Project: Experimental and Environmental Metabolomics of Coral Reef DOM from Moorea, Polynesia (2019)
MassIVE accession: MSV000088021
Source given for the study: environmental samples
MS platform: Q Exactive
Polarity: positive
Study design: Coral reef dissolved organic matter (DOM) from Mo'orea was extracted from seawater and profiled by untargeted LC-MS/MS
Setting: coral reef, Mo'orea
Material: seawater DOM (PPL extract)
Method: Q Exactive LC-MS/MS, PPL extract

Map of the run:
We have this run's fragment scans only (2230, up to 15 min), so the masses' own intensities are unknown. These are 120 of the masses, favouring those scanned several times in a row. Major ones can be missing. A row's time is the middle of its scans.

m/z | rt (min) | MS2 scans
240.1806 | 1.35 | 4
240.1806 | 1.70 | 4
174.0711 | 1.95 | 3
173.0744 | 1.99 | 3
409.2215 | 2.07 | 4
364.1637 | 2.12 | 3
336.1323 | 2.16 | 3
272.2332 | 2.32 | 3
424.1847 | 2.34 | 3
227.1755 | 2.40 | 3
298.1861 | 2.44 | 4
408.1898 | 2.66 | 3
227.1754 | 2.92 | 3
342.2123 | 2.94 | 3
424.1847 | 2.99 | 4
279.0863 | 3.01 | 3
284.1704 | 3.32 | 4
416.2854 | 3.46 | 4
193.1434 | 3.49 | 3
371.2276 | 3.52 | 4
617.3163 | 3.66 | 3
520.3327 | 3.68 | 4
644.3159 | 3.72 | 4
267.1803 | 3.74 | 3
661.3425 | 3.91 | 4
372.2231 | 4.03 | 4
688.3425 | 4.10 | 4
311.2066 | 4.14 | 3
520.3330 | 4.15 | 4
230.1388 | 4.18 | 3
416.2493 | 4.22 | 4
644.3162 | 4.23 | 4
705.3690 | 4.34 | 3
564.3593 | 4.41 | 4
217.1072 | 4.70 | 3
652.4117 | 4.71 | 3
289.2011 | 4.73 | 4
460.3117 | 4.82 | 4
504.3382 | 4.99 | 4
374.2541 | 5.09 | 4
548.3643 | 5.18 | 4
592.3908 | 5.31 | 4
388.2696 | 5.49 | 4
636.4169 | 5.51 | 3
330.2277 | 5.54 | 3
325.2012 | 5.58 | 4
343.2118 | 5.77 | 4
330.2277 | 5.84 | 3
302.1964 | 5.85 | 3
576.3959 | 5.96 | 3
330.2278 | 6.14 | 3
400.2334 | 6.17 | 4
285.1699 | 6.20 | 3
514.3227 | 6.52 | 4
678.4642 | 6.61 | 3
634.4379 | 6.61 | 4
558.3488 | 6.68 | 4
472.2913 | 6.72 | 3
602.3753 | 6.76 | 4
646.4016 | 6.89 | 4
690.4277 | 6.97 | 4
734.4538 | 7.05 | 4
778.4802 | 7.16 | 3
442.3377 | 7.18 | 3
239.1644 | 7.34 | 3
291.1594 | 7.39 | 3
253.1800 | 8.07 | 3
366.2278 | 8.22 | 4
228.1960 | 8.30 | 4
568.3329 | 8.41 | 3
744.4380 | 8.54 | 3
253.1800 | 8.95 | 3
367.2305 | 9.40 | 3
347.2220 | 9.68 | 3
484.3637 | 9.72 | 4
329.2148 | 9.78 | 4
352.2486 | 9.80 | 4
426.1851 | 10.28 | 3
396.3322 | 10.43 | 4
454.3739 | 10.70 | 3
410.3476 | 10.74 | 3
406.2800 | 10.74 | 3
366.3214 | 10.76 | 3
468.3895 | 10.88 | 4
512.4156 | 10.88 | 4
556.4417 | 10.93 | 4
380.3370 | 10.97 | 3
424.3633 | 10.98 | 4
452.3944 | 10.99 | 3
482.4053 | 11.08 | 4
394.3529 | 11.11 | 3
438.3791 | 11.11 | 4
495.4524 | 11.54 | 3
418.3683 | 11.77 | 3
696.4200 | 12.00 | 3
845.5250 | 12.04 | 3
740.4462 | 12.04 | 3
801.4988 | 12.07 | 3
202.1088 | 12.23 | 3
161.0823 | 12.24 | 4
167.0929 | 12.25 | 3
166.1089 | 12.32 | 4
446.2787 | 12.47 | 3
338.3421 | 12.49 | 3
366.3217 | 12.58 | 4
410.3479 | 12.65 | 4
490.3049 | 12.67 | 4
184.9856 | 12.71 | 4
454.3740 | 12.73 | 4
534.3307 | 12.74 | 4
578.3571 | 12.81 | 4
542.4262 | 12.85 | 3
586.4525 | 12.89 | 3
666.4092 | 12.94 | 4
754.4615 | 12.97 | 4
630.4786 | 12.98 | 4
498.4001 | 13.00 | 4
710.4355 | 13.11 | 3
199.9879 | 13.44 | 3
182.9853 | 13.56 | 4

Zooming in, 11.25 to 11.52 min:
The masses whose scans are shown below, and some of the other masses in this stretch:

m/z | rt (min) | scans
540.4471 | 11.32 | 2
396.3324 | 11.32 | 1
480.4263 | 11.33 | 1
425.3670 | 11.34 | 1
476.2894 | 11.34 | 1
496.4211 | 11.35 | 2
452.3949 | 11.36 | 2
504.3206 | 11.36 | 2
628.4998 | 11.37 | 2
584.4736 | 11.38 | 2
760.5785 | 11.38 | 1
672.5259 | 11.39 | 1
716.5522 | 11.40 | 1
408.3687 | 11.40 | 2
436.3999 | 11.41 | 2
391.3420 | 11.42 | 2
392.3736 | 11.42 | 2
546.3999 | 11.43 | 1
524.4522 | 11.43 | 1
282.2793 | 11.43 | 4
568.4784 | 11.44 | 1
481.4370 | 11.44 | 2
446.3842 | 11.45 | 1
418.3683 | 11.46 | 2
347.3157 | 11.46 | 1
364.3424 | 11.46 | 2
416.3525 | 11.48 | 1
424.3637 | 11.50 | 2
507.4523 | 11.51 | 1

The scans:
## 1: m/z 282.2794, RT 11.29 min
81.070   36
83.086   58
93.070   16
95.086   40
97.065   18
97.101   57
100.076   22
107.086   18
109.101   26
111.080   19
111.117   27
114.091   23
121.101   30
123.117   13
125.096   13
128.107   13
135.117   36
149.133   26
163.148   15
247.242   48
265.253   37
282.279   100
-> Tentatively the lipid FA 18:1 amide (C18H35NO, [M+H]+). Estimated probability 0.64.
Peak assignments: 81.070 C6H9+; 83.086 C6H11+; 93.070 C7H9+; 95.086 C7H11+; 97.065 C6H9O+; 97.101 C7H13+; 100.076 C5H10NO+; 107.086 C8H11+; 109.101 C8H13+; 111.080 C7H11O+; 111.117 C8H15+; 114.091 C6H12NO+; 121.101 C9H13+; 123.117 C9H15+; 125.096 C8H13O+; 128.107 C7H14NO+; 135.117 C10H15+; 149.133 C11H17+; 247.242 C18H31+; 265.253 C18H33O+; 282.279 C18H36NO+ precursor

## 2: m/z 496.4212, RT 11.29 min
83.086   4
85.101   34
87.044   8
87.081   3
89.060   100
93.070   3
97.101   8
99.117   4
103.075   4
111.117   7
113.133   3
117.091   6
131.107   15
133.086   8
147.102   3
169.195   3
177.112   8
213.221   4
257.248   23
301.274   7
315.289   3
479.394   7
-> [M+NH4]+ of C26H54O7; a weak lead is 3,6,9,12,15,18-Hexaoxadotriacontan-1-ol, CCCCCCCCCCCCCCOCCOCCOCCOCCOCCOCCO or something close to it. Estimated probability 0.53. Likely class: Organooxygen compounds.
Chance of each structure for C26H54O7 [M+NH4]+: 3,6,9,12,15,18-Hexaoxadotriacontan-1-ol, CCCCCCCCCCCCCCOCCOCCOCCOCCOCCOCCO, p=29%; CCCCCCCCCCCCOCCOCCOCCOCCOCC(C)OCC(C)O (in silico), p=4%; none of these, p=67%
Peak assignments: 83.086 C6H11+; 85.101 C6H13+; 87.044 C4H7O2+; 97.101 C7H13+; 99.117 C7H15+; 111.117 C8H15+; 117.091 C6H13O2+; 131.107 C7H15O2+; 213.221 C14H29O+; 257.248 C16H33O2+; 479.394 C26H55O7+

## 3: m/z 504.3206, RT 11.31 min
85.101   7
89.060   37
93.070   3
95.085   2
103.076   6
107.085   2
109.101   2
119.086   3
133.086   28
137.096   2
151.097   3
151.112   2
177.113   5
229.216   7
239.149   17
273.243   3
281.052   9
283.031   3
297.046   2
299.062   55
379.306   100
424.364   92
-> Neutral losses: SO3 to 424.364. Low-mass fragments fit 103.076 C5H11O2+, 89.060 C4H9O2+, 85.101 C6H13+. Formula: undetermined. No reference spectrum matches.

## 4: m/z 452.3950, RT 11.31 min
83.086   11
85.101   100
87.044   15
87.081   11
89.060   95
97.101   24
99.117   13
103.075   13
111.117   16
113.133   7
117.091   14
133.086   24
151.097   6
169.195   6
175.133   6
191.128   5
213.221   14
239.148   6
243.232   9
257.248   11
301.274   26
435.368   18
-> [M+NH4]+ of C24H50O6; a weak lead is CCCCCCCCCCCCCCOCCOCCOCCOCCOCCO or something close to it. Estimated probability 0.52.
Peak assignments: 83.086 C6H11+; 85.101 C6H13+; 87.044 C4H7O2+; 87.081 C5H11O+; 97.101 C7H13+; 99.117 C7H15+; 103.075 C5H11O2+; 111.117 C8H15+; 113.133 C8H17+; 117.091 C6H13O2+; 151.097 C6H15O4+; 169.195 C12H25+; 175.133 C9H19O3+; 191.128 C9H19O4+; 213.221 C14H29O+; 239.148 C10H23O6+; 243.232 C15H31O2+; 435.368 C24H51O6+

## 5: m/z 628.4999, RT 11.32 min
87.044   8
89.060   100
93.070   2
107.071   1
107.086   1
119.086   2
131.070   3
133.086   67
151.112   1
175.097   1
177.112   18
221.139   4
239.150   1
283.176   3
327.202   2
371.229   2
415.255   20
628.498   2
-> [M+NH4]+ of C32H66O10; a weak lead is CCCCCCCCCCCCCCOCCOCCOCCOCCOCCOCCOCCOCCOCCO or something close to it. Estimated probability 0.66. Likely class: Organooxygen compounds.
Peak assignments: 87.044 C4H7O2+; 89.060 C4H9O2+; 177.112 C8H17O4+; 415.255 C18H39O10+; 628.498 C32H70NO10+ precursor

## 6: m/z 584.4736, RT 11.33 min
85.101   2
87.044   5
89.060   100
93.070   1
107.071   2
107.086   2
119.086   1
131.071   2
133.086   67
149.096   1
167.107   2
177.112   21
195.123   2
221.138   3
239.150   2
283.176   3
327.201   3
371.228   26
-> [M+NH4]+ of C30H62O9; a weak lead is CCCCCCCCCCCCCCOCCOCCOCCOCCOCCOCCOCCOCCO or something close to it. Estimated probability 0.60.
Peak assignments: 87.044 C4H7O2+; 89.060 C4H9O2+; 177.112 C8H17O4+; 371.228 C16H35O9+

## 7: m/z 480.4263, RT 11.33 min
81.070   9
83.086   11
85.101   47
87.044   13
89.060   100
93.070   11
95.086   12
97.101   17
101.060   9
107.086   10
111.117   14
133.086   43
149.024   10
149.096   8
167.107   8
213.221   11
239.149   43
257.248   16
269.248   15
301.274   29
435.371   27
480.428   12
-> [M+NH4]+ of C26H54O6; a weak lead is 2-[2-[2-[2-(2-hexadecoxyethoxy)ethoxy]ethoxy]ethoxy]ethanol, CCCCCCCCCCCCCCCCOCCOCCOCCOCCOCCO or something close to it. Estimated probability 0.52.
Chance of each structure for C26H54O6 [M+NH4]+: 2-[2-[2-[2-(2-hexadecoxyethoxy)ethoxy]ethoxy]ethoxy]ethanol, CCCCCCCCCCCCCCCCOCCOCCOCCOCCOCCO, p=27%; none of these, p=73%
Peak assignments: 81.070 C6H9+; 83.086 C6H11+; 85.101 C6H13+; 87.044 C4H7O2+; 93.070 C7H9+; 95.086 C7H11+; 97.101 C7H13+; 101.060 C5H9O2+; 107.086 C8H11+; 111.117 C8H15+; 149.096 C10H13O+; 167.107 C10H15O2+; 213.221 C14H29O+; 239.149 C10H23O6+; 257.248 C16H33O2+; 480.428 C26H58NO6+ precursor

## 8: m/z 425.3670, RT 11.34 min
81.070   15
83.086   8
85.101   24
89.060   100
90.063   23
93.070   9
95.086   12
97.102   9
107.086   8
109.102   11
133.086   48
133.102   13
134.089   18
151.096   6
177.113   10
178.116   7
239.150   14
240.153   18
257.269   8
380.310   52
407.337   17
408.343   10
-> [M+NH4]+ of C22H46O6; a weak lead is Laureth-5, CCCCCCCCCCCCOCCOCCOCCOCCOCCO or something close to it. What was isolated is the M+1 isotope of that ion. Estimated probability 0.66.

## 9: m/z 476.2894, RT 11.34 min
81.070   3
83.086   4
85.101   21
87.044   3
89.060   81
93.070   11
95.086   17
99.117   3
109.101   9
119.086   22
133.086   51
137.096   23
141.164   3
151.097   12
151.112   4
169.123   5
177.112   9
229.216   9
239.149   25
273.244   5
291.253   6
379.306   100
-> Tentative composition C20H46NO9S+. Estimated probability 0.56.
Chance of each structure for C20H42O9S [M+NH4]+: CCCCCCCCCCOCCOCCOCCOCCOCCOS(=O)(=O)O, p=39%; none of these, p=61%
Peak assignments: 85.101 C6H13+; 89.060 C4H9O2+; 93.070 C7H9+; 95.086 C7H11+; 109.101 C8H13+; 119.086 C9H11+; 137.096 C9H13O+; 151.097 C6H15O4+; 151.112 C10H15O+; 169.123 C10H17O2+; 177.112 C8H17O4+; 229.216 C14H29O2+; 239.149 C10H23O6+; 291.253 C16H35O4+; 379.306 C20H43O6+

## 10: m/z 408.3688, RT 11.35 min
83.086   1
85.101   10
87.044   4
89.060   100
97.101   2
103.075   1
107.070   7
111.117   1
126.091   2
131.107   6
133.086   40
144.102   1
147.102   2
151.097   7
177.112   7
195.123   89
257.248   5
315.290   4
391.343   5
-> [M+NH4]+ of C22H46O5; a weak lead is 2-[2-[2-(2-tetradecoxyethoxy)ethoxy]ethoxy]ethanol, CCCCCCCCCCCCCCOCCOCCOCCOCCO or something close to it. Estimated probability 0.63.
Peak assignments: 85.101 C6H13+; 87.044 C4H7O2+; 107.070 C4H11O3+; 131.107 C7H15O2+; 151.097 C6H15O4+; 195.123 C8H19O5+; 391.343 C22H47O5+

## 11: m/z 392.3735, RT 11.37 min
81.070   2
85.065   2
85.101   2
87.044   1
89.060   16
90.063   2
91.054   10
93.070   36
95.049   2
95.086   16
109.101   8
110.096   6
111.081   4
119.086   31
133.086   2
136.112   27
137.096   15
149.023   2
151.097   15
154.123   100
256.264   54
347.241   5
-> Tentative composition C22H50NO4+. This scan alone may not settle the call. Estimated probability 0.86.
Peak assignments: 91.054 C7H7+; 93.070 C7H9+; 95.086 C7H11+; 109.101 C8H13+; 119.086 C9H11+; 137.096 C9H13O+; 151.097 C6H15O4+; 154.123 C9H16NO+

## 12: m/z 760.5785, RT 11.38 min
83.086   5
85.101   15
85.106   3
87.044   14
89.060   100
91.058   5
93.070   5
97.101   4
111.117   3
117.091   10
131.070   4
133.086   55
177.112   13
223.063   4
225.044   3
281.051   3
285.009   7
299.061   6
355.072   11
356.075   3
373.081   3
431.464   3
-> [M+NH4]+ of C38H78O13; a weak lead is CCCCCCCCCCCCCCOCCOCCOCCOCCOCCOCCOCCOCCOCCOCCOCCOCCO or something close to it. Estimated probability 0.61.
Peak assignments: 83.086 C6H11+; 85.101 C6H13+; 87.044 C4H7O2+; 89.060 C4H9O2+; 93.070 C7H9+; 117.091 C6H13O2+; 177.112 C8H17O4+; 299.061 C9H15O11+

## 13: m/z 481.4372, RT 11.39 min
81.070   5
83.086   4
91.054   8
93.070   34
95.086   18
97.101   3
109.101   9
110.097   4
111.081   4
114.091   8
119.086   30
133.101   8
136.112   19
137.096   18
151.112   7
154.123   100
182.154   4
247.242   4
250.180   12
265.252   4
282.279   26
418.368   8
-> Tentative composition C29H57N2O3+. Estimated probability 0.55.
Peak assignments: 81.070 C6H9+; 91.054 C7H7+; 93.070 C7H9+; 95.086 C7H11+; 109.101 C8H13+; 110.097 C7H12N+; 111.081 C7H11O+; 114.091 C6H12NO+; 119.086 C9H11+; 136.112 C9H14N+; 137.096 C9H13O+; 151.112 C10H15O+; 154.123 C9H16NO+; 247.242 C18H31+; 250.180 C15H24NO2+; 265.252 C18H33O+; 282.279 C18H36NO+; 418.368 C27H48NO2+

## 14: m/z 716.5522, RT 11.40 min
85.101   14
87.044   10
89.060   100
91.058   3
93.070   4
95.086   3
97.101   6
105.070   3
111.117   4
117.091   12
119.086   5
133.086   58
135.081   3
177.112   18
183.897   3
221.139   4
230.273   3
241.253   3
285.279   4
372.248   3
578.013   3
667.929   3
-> [M+NH4]+ of C36H74O12; a weak lead is CCCCCCCCCCCCCCOCCOCCOCCOCCOCCOCCOCCOCCOCCOCCOCCO or something close to it. Estimated probability 0.68. Likely class: Organooxygen compounds.
Peak assignments: 85.101 C6H13+; 87.044 C4H7O2+; 89.060 C4H9O2+; 93.070 C7H9+; 97.101 C7H13+; 111.117 C8H15+; 117.091 C6H13O2+; 119.086 C9H11+; 177.112 C8H17O4+; 285.279 C18H37O2+

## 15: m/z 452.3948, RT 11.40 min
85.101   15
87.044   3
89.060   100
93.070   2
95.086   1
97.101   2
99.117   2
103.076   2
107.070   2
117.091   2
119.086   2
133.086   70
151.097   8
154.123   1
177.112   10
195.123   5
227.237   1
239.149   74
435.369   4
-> Likely CCCCCCCCCCCCCCOCCOCCOCCOCCOCCO or a close isomer (C24H50O6, [M+NH4]+). Estimated probability 0.74. Likely class: Organooxygen compounds.
Peak assignments: 85.101 C6H13+; 151.097 C6H15O4+; 195.123 C8H19O5+; 239.149 C10H23O6+

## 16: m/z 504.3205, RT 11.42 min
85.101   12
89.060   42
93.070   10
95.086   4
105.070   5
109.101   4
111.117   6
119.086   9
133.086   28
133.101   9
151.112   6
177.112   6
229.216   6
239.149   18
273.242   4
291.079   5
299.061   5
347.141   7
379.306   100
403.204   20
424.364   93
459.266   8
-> Neutral losses: SO3 to 424.364. Low-mass fragments fit 151.112 C10H15O+, 119.086 C9H11+, 111.117 C8H15+, 105.070 C8H9+, 93.070 C7H9+, 89.060 C4H9O2+, 85.101 C6H13+. Formula: undetermined. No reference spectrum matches.

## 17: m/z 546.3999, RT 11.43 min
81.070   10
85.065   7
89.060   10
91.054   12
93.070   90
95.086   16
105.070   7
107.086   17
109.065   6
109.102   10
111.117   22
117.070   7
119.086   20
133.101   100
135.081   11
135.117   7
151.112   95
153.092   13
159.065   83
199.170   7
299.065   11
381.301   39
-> C29H56NO8+; most likely C29H52O8 as [M+NH4]+. No structure assigned. Estimated probability 0.91.
Peak assignments: 81.070 C6H9+; 85.065 C5H9O+; 91.054 C7H7+; 93.070 C7H9+; 95.086 C7H11+; 105.070 C8H9+; 107.086 C8H11+; 109.065 C7H9O+; 109.102 C8H13+; 111.117 C8H15+; 117.070 C9H9+; 119.086 C9H11+; 135.081 C9H11O+; 135.117 C10H15+; 151.112 C10H15O+; 153.092 C9H13O2+; 159.065 C7H11O4+; 199.170 C12H23O2+; 381.301 C23H41O4+

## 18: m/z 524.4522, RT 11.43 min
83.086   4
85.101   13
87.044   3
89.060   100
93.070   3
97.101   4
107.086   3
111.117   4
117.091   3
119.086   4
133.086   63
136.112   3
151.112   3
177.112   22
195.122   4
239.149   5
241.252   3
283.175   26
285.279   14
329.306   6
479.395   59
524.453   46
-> C28H62NO7+; most likely C28H58O7 as [M+NH4]+. No structure assigned. Estimated probability 0.85.
Chance of each structure for C28H58O7 [M+NH4]+: CCCCCCCCCCCCCCCCOCCOCCOCCOCCOCCOCCO, p=50%; none of these, p=50%
Peak assignments: 85.101 C6H13+; 111.117 C8H15+; 119.086 C9H11+; 239.149 C10H23O6+; 283.175 C12H27O7+; 285.279 C18H37O2+; 479.395 C26H55O7+; 524.453 C28H62NO7+ precursor

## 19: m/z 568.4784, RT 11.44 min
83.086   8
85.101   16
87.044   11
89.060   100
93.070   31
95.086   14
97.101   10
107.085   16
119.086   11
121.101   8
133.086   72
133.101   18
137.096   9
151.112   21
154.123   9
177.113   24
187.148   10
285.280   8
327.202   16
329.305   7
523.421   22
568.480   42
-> [M+NH4]+ of C30H62O8; a weak lead is CCCCCCCCCCCCCCCCOCCOCCOCCOCCOCCOCCOCCO or something close to it. Estimated probability 0.52.
Chance of each structure for C30H62O8 [M+NH4]+: CCCCCCCCCCCCCCCCOCCOCCOCCOCCOCCOCCOCCO, p=43%; none of these, p=57%
Peak assignments: 83.086 C6H11+; 85.101 C6H13+; 87.044 C4H7O2+; 93.070 C7H9+; 95.086 C7H11+; 97.101 C7H13+; 107.085 C8H11+; 119.086 C9H11+; 121.101 C9H13+; 137.096 C9H13O+; 151.112 C10H15O+; 154.123 C9H16NO+; 187.148 C14H19+; 285.280 C18H37O2+; 327.202 C14H31O8+; 523.421 C28H59O8+; 568.480 C30H66NO8+ precursor

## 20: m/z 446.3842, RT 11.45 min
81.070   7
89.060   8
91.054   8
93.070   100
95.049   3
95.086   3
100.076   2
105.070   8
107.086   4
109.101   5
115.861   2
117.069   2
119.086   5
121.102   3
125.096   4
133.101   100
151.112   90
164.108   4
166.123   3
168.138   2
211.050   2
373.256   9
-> C25H52NO5+; most likely C25H48O5 as [M+NH4]+. No structure assigned. This scan alone may not settle the call. Estimated probability 0.72.
Peak assignments: 81.070 C6H9+; 91.054 C7H7+; 93.070 C7H9+; 105.070 C8H9+; 109.101 C8H13+; 119.086 C9H11+; 151.112 C10H15O+

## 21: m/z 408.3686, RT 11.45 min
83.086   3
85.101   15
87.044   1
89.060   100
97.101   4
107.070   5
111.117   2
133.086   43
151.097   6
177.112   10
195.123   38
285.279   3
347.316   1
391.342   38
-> [M+NH4]+ of C22H46O5; a weak lead is 2-[2-[2-(2-tetradecoxyethoxy)ethoxy]ethoxy]ethanol, CCCCCCCCCCCCCCOCCOCCOCCOCCO or something close to it. Estimated probability 0.69. Likely class: Organooxygen compounds.
Peak assignments: 85.101 C6H13+; 107.070 C4H11O3+; 151.097 C6H15O4+; 195.123 C8H19O5+; 391.342 C22H47O5+

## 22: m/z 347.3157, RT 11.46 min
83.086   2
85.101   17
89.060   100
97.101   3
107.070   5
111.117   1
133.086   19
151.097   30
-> The ion is C20H43O4+. Estimated probability 1.00.
Peak assignments: 85.101 C6H13+; 107.070 C4H11O3+; 151.097 C6H15O4+

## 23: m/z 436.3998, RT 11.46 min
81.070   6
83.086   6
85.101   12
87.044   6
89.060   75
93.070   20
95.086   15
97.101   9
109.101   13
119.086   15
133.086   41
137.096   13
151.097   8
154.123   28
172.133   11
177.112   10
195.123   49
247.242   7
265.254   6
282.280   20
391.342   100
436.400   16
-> The ion is C24H54NO5+. Estimated probability 0.98.
Peak assignments: 81.070 C6H9+; 83.086 C6H11+; 85.101 C6H13+; 87.044 C4H7O2+; 93.070 C7H9+; 95.086 C7H11+; 97.101 C7H13+; 109.101 C8H13+; 119.086 C9H11+; 137.096 C9H13O+; 151.097 C6H15O4+; 154.123 C9H16NO+; 172.133 C9H18NO2+; 195.123 C8H19O5+; 391.342 C22H47O5+; 436.400 C24H54NO5+ precursor

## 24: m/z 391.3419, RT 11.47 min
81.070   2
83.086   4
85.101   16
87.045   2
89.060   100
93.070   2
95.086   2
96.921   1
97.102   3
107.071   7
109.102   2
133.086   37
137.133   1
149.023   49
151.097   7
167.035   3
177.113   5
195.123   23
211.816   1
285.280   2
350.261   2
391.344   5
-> Appears at about the same time as scan 10, and together they fit one molecule, C22H46O5, as [M+NH4]+ there and [M+H]+ here. Likely 2-[2-[2-(2-tetradecoxyethoxy)ethoxy]ethoxy]ethanol, CCCCCCCCCCCCCCOCCOCCOCCOCCO or a close isomer (C22H46O5, [M+H]+). Estimated probability 0.71.
Peak assignments: 83.086 C6H11+; 85.101 C6H13+; 107.071 C4H11O3+; 151.097 C6H15O4+; 195.123 C8H19O5+; 391.344 C22H47O5+ precursor

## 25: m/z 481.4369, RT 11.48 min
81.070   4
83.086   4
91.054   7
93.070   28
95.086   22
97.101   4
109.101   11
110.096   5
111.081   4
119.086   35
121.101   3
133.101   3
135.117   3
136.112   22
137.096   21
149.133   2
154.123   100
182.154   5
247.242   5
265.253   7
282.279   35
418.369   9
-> Tentative composition C29H57N2O3+. Estimated probability 0.55.
Peak assignments: 81.070 C6H9+; 91.054 C7H7+; 93.070 C7H9+; 95.086 C7H11+; 97.101 C7H13+; 109.101 C8H13+; 110.096 C7H12N+; 111.081 C7H11O+; 119.086 C9H11+; 136.112 C9H14N+; 137.096 C9H13O+; 154.123 C9H16NO+; 182.154 C11H20NO+; 247.242 C18H31+; 265.253 C18H33O+; 282.279 C18H36NO+; 418.369 C27H48NO2+

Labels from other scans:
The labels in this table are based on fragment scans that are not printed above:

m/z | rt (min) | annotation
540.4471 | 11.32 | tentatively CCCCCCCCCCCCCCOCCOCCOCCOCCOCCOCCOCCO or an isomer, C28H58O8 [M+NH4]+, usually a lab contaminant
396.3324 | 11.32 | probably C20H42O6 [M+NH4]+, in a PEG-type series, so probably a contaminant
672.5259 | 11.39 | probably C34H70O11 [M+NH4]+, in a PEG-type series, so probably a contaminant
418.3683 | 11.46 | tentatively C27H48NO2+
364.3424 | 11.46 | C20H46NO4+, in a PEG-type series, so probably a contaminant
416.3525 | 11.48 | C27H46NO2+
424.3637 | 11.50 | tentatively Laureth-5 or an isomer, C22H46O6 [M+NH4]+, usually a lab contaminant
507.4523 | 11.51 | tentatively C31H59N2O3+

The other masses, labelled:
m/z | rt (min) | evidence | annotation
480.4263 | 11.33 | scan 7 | tentatively 2-[2-[2-[2-(2-hexadecoxyethoxy)ethoxy]ethoxy]ethoxy]ethanol or an isomer, C26H54O6 [M+NH4]+, usually a lab contaminant
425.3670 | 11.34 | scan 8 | perhaps an isotope peak of C22H50NO6+
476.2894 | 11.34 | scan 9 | tentatively C20H46NO9S+, in a PEG-type series, so probably a contaminant
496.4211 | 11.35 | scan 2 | tentatively 3,6,9,12,15,18-Hexaoxadotriacontan-1-ol or an isomer, C26H54O7 [M+NH4]+, usually a lab contaminant
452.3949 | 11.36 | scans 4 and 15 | likely CCCCCCCCCCCCCCOCCOCCOCCOCCOCCO or an isomer, C24H50O6 [M+NH4]+, usually a lab contaminant
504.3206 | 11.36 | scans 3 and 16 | not assigned
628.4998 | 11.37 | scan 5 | tentatively CCCCCCCCCCCCCCOCCOCCOCCOCCOCCOCCOCCOCCOCCO or an isomer, C32H66O10 [M+NH4]+, usually a lab contaminant
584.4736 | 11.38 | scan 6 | tentatively CCCCCCCCCCCCCCOCCOCCOCCOCCOCCOCCOCCOCCO or an isomer, C30H62O9 [M+NH4]+, usually a lab contaminant
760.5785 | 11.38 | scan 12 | tentatively CCCCCCCCCCCCCCOCCOCCOCCOCCOCCOCCOCCOCCOCCOCCOCCOCCO or an isomer, C38H78O13 [M+NH4]+, usually a lab contaminant
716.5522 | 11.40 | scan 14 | tentatively CCCCCCCCCCCCCCOCCOCCOCCOCCOCCOCCOCCOCCOCCOCCOCCO or an isomer, C36H74O12 [M+NH4]+, usually a lab contaminant
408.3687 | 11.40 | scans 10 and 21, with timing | probably [M+NH4]+ of the molecule that gives 391.3420 (C22H46O5), usually a lab contaminant
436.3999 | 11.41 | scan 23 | C24H54NO5+, in a PEG-type series, so probably a contaminant
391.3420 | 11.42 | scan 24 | likely 2-[2-[2-(2-tetradecoxyethoxy)ethoxy]ethoxy]ethanol or an isomer, C22H46O5 [M+H]+, usually a lab contaminant
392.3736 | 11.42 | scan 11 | tentatively C22H50NO4+, in a PEG-type series, so probably a contaminant
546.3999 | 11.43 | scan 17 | probably C29H52O8 [M+NH4]+
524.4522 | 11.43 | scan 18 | probably C28H58O7 [M+NH4]+, in a PEG-type series, so probably a contaminant
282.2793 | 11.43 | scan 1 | tentatively FA 18:1 amide, C18H35NO [M+H]+, usually a lab contaminant
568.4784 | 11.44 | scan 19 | tentatively CCCCCCCCCCCCCCCCOCCOCCOCCOCCOCCOCCOCCO or an isomer, C30H62O8 [M+NH4]+, usually a lab contaminant
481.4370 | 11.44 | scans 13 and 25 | tentatively C29H57N2O3+
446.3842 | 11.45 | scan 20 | probably C25H48O5 [M+NH4]+
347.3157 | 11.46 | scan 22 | C20H43O4+

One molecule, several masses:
- At 11.42 min, 2 masses probably come from one molecule, likely 2-[2-[2-(2-tetradecoxyethoxy)ethoxy]ethoxy]ethanol or an isomer (C22H46O5), usually a lab contaminant: 391.3420 [M+H]+ and 408.3687 [M+NH4]+.